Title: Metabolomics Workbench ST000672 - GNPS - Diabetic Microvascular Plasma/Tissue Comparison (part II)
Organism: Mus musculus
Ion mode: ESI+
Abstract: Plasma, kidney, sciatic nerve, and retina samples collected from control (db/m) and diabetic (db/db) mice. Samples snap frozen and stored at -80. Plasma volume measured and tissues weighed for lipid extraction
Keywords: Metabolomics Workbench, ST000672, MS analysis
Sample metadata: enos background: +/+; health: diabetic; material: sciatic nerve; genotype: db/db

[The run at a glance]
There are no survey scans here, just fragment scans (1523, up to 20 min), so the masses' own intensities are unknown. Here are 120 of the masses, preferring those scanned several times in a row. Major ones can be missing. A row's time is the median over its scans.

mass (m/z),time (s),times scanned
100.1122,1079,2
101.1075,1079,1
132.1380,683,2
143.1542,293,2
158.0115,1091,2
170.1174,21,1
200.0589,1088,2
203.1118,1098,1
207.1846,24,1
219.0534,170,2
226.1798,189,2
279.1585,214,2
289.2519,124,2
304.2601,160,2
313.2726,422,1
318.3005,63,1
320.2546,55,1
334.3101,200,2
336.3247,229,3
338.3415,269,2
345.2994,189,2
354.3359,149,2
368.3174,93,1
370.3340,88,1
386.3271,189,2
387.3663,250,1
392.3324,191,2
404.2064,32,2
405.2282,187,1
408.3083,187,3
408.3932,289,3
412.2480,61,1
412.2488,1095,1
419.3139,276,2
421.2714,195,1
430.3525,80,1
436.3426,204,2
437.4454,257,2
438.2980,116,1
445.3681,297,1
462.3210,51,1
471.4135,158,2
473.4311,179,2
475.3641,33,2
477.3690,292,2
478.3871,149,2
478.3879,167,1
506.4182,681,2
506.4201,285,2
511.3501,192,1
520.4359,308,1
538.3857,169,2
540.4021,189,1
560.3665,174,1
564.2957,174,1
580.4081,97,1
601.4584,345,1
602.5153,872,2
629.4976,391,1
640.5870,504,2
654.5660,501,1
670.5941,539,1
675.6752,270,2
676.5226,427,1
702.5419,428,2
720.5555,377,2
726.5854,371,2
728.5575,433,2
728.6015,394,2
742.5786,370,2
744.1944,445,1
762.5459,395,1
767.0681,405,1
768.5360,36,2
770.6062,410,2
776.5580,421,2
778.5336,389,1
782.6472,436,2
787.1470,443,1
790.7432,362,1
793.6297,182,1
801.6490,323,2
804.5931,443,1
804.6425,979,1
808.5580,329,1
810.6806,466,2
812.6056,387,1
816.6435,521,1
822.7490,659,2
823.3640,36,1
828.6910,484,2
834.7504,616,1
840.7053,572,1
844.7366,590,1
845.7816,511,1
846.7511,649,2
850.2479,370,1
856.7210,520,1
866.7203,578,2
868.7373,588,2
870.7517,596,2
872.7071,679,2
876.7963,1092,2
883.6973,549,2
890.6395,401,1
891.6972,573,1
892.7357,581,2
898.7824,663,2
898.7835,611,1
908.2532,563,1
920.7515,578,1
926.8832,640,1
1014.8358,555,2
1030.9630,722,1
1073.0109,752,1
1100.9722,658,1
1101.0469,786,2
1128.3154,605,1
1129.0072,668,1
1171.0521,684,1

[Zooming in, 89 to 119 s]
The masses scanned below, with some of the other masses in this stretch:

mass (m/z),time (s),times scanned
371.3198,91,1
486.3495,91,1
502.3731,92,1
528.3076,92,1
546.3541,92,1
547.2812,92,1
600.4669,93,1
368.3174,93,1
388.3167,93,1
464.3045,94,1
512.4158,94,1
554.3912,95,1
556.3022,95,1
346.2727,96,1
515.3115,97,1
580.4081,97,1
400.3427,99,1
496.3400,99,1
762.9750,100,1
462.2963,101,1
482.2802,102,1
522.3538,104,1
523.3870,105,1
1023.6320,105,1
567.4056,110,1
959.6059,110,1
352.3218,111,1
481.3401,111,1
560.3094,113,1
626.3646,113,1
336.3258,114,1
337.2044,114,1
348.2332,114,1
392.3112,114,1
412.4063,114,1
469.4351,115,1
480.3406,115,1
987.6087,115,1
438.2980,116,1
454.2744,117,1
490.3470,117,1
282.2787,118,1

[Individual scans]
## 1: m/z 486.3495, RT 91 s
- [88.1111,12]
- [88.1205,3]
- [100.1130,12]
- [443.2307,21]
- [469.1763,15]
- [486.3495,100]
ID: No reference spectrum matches. Formula: undetermined. Low-mass fragments fit 100.1130 C6H14N+, 88.1111 C5H14N+.

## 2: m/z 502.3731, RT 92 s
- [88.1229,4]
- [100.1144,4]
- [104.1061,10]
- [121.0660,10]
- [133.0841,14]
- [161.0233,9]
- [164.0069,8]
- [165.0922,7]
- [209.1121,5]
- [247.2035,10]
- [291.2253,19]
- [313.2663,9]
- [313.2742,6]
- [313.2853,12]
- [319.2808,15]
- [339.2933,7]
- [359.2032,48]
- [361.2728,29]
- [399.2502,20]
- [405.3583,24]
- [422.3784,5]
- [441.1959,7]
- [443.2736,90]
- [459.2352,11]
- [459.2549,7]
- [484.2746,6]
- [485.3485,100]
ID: Best ion formula, uncertain: C27H52NO7+. A better scan would help confirm this.

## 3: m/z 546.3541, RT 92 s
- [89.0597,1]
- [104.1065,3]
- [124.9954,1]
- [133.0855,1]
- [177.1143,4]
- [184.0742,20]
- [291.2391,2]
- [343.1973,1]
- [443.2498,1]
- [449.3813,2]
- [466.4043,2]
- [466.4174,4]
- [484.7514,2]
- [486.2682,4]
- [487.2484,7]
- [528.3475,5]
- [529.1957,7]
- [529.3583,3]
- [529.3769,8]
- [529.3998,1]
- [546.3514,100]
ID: Likely the lipid LPC 20:3 (C28H52NO7P, [M+H]+).
Assigned peaks:
546.3514 precursor
528.3475 C28H51NO6P+ loss of H2O
104.1065 C5H14NO+

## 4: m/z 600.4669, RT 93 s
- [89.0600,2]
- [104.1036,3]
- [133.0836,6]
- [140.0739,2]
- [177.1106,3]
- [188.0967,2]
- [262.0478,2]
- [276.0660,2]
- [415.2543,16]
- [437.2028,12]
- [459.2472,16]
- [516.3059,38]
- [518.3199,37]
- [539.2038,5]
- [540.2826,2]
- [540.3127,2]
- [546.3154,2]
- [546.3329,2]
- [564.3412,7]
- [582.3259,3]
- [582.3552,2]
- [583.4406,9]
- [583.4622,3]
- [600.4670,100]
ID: The ion is C30H66NO10+. A better scan would help confirm this.

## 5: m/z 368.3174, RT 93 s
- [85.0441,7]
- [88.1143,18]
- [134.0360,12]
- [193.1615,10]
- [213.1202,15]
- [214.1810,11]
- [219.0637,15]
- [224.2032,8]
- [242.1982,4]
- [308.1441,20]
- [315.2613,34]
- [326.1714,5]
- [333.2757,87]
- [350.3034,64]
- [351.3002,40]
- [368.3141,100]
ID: Best ion formula, uncertain: C22H42NO3+. A better scan would help confirm this.

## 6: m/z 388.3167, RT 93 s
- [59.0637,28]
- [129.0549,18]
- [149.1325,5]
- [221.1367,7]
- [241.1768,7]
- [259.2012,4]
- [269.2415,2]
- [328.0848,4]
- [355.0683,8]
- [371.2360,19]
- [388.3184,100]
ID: Best ion formula, uncertain: C25H42NO2+. A better scan would help confirm this.

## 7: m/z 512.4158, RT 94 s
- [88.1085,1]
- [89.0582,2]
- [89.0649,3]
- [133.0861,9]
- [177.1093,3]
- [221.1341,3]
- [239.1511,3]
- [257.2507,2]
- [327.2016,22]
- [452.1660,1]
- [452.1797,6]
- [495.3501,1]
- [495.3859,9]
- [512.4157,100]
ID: Best ion formula, uncertain: C26H58NO8+. A better scan would help confirm this.
Assigned peaks:
512.4157 precursor
495.3859 C26H55O8+ loss of NH3
327.2016 C14H31O8+ loss of C12H27N
239.1511 C13H21NO3+•
133.0861 C6H13O3+
Possible structures for C26H54O8 [M+NH4]+ (probability):
Dodecylheptaglycol, CCCCCCCCCCCCOCCOCCOCCOCCOCCOCCOCCO (41%)
something else (59%)

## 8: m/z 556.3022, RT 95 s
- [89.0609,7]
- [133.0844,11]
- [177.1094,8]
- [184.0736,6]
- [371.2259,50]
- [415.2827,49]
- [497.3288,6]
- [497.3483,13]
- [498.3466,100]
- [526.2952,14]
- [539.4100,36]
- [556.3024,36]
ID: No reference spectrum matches. Formula: undetermined. Neutral losses: CH2O to 526.2952, C2H8NO4P to 415.2827.

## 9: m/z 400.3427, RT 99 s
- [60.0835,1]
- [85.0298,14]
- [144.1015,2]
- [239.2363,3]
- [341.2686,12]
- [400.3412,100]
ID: The ion is C23H46NO4+.
Assigned peaks:
400.3412 precursor
341.2686 C20H37O4+ loss of C3H9N
239.2363 C16H31O+ loss of C7H15NO3
144.1015 C7H14NO2+

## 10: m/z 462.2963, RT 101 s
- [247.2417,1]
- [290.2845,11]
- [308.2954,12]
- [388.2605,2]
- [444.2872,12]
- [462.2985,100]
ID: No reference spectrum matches. Candidate ion formulas, none certain: C23H45NO6P+, score 0.45; C25H40N3O5+, score 0.26; C30H40NO3+, score 0.23. Neutral losses: H2O to 444.2872.

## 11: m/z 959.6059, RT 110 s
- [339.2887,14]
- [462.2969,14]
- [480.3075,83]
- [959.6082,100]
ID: Best ion formula, uncertain: C46H93N2O14P2+. Likely class: Glycerophospholipids.
Assigned peaks:
959.6082 precursor
339.2887 C21H39O3+

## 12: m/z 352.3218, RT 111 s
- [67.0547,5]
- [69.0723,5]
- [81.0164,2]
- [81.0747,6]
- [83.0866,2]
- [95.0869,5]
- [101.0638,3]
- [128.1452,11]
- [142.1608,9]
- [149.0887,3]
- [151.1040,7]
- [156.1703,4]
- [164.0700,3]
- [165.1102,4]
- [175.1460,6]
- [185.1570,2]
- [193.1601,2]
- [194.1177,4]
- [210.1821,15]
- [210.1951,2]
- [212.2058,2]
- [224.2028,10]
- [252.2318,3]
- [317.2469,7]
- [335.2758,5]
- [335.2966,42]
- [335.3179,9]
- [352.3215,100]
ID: Best ion formula, uncertain: C22H42NO2+.

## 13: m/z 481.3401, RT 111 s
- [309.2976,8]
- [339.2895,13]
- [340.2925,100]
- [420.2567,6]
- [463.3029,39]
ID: Best ion formula, uncertain: C23H50N2O6P+. Another ion of the same compound would help confirm this.

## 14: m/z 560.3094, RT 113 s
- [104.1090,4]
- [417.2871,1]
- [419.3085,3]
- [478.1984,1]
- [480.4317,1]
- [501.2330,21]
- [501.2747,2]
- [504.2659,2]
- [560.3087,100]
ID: Best ion formula, uncertain: C26H52KNO7P+. A better scan would help confirm this.

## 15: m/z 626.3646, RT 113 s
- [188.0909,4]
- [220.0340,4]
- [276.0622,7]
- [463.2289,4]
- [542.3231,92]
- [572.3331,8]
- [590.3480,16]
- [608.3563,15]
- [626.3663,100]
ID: C29H57NO11P+ fits the precursor's mass; [M+H]+ of C29H56NO11P. Structure not assigned.
Assigned peaks:
626.3663 precursor
608.3563 C29H55NO10P+ loss of H2O
590.3480 C29H53NO9P+ loss of 2 H2O
572.3331 C29H51NO8P+ loss of 3 H2O
542.3231 C28H49NO7P+
463.2289 C18H40O11P+ loss of C11H17N
276.0622 C10H15NO6P+
188.0909 C8H14NO4+

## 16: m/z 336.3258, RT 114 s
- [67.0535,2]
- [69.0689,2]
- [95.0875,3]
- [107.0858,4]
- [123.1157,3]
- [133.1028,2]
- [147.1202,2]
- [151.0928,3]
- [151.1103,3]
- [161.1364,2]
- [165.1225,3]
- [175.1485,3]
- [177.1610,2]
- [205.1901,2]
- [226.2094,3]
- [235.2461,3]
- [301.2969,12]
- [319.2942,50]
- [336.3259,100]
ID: Best ion formula, uncertain: C22H42NO+. A better scan would help confirm this.

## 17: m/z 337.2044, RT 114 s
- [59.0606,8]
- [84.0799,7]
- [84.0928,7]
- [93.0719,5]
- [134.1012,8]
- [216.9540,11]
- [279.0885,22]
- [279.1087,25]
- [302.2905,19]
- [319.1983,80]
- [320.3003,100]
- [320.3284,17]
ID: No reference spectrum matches. Formula: undetermined. Low-mass fragments fit 84.0799 C5H10N+, 59.0606 C2H7N2+.

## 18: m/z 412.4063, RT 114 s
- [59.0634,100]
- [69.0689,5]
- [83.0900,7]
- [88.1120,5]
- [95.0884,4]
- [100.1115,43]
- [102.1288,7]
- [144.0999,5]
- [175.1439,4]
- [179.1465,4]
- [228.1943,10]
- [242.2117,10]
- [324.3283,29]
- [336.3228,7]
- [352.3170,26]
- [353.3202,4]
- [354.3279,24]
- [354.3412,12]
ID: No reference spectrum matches. Formula: undetermined. Low-mass fragments fit 102.1288 C6H16N+, 100.1115 C6H14N+, 88.1120 C5H14N+.

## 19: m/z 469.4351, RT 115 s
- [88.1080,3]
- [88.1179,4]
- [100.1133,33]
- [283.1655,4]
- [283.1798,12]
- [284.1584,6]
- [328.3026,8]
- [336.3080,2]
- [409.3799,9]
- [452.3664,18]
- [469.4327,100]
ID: Best ion formula, uncertain: C28H57N2O3+.

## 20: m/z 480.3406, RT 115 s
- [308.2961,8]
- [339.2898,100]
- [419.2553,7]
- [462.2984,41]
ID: Best ion formula, uncertain: C24H51NO6P+.
Assigned peaks:
339.2898 C21H39O3+
308.2961 C20H38NO+

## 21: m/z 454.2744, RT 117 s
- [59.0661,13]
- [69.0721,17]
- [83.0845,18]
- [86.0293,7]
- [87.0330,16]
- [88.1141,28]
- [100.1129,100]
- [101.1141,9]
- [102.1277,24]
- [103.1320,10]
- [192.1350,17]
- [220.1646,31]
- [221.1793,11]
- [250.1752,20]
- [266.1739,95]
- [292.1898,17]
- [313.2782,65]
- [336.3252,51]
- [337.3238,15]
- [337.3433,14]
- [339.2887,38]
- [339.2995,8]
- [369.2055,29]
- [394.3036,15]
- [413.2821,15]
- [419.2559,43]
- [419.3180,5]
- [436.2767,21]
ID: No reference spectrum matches. Formula: undetermined. Low-mass fragments fit 102.1277 C6H16N+, 100.1129 C6H14N+, 83.0845 C6H11+.

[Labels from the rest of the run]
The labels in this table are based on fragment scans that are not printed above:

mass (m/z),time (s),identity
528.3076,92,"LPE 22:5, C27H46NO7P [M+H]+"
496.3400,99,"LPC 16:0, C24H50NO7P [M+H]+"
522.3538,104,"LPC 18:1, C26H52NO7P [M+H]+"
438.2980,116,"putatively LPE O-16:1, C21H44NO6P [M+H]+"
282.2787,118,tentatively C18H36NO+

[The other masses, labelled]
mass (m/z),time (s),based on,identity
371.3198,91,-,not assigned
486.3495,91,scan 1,not assigned
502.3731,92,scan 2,tentatively C27H52NO7+
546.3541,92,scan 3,"likely LPC 20:3, C28H52NO7P [M+H]+"
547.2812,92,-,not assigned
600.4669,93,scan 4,probably C30H66NO10+
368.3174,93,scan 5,tentatively C22H42NO3+
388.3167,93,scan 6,tentatively C25H42NO2+
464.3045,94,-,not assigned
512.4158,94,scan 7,tentatively C26H58NO8+
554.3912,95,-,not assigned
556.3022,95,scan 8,not assigned
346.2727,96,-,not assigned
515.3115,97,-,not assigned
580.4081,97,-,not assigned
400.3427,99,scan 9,C23H46NO4+
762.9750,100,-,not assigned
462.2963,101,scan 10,not assigned
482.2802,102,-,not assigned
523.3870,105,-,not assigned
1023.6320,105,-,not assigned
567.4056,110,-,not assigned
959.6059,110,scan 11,tentatively C46H93N2O14P2+
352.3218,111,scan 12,tentatively C22H42NO2+
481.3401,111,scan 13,tentatively C23H50N2O6P+
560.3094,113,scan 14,tentatively C26H52KNO7P+
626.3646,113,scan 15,probably C29H56NO11P [M+H]+
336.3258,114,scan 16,tentatively C22H42NO+
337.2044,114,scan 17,not assigned
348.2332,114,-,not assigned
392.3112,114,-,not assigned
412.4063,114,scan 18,not assigned
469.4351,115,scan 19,tentatively C28H57N2O3+
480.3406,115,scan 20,tentatively C24H51NO6P+
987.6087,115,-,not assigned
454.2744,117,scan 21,not assigned
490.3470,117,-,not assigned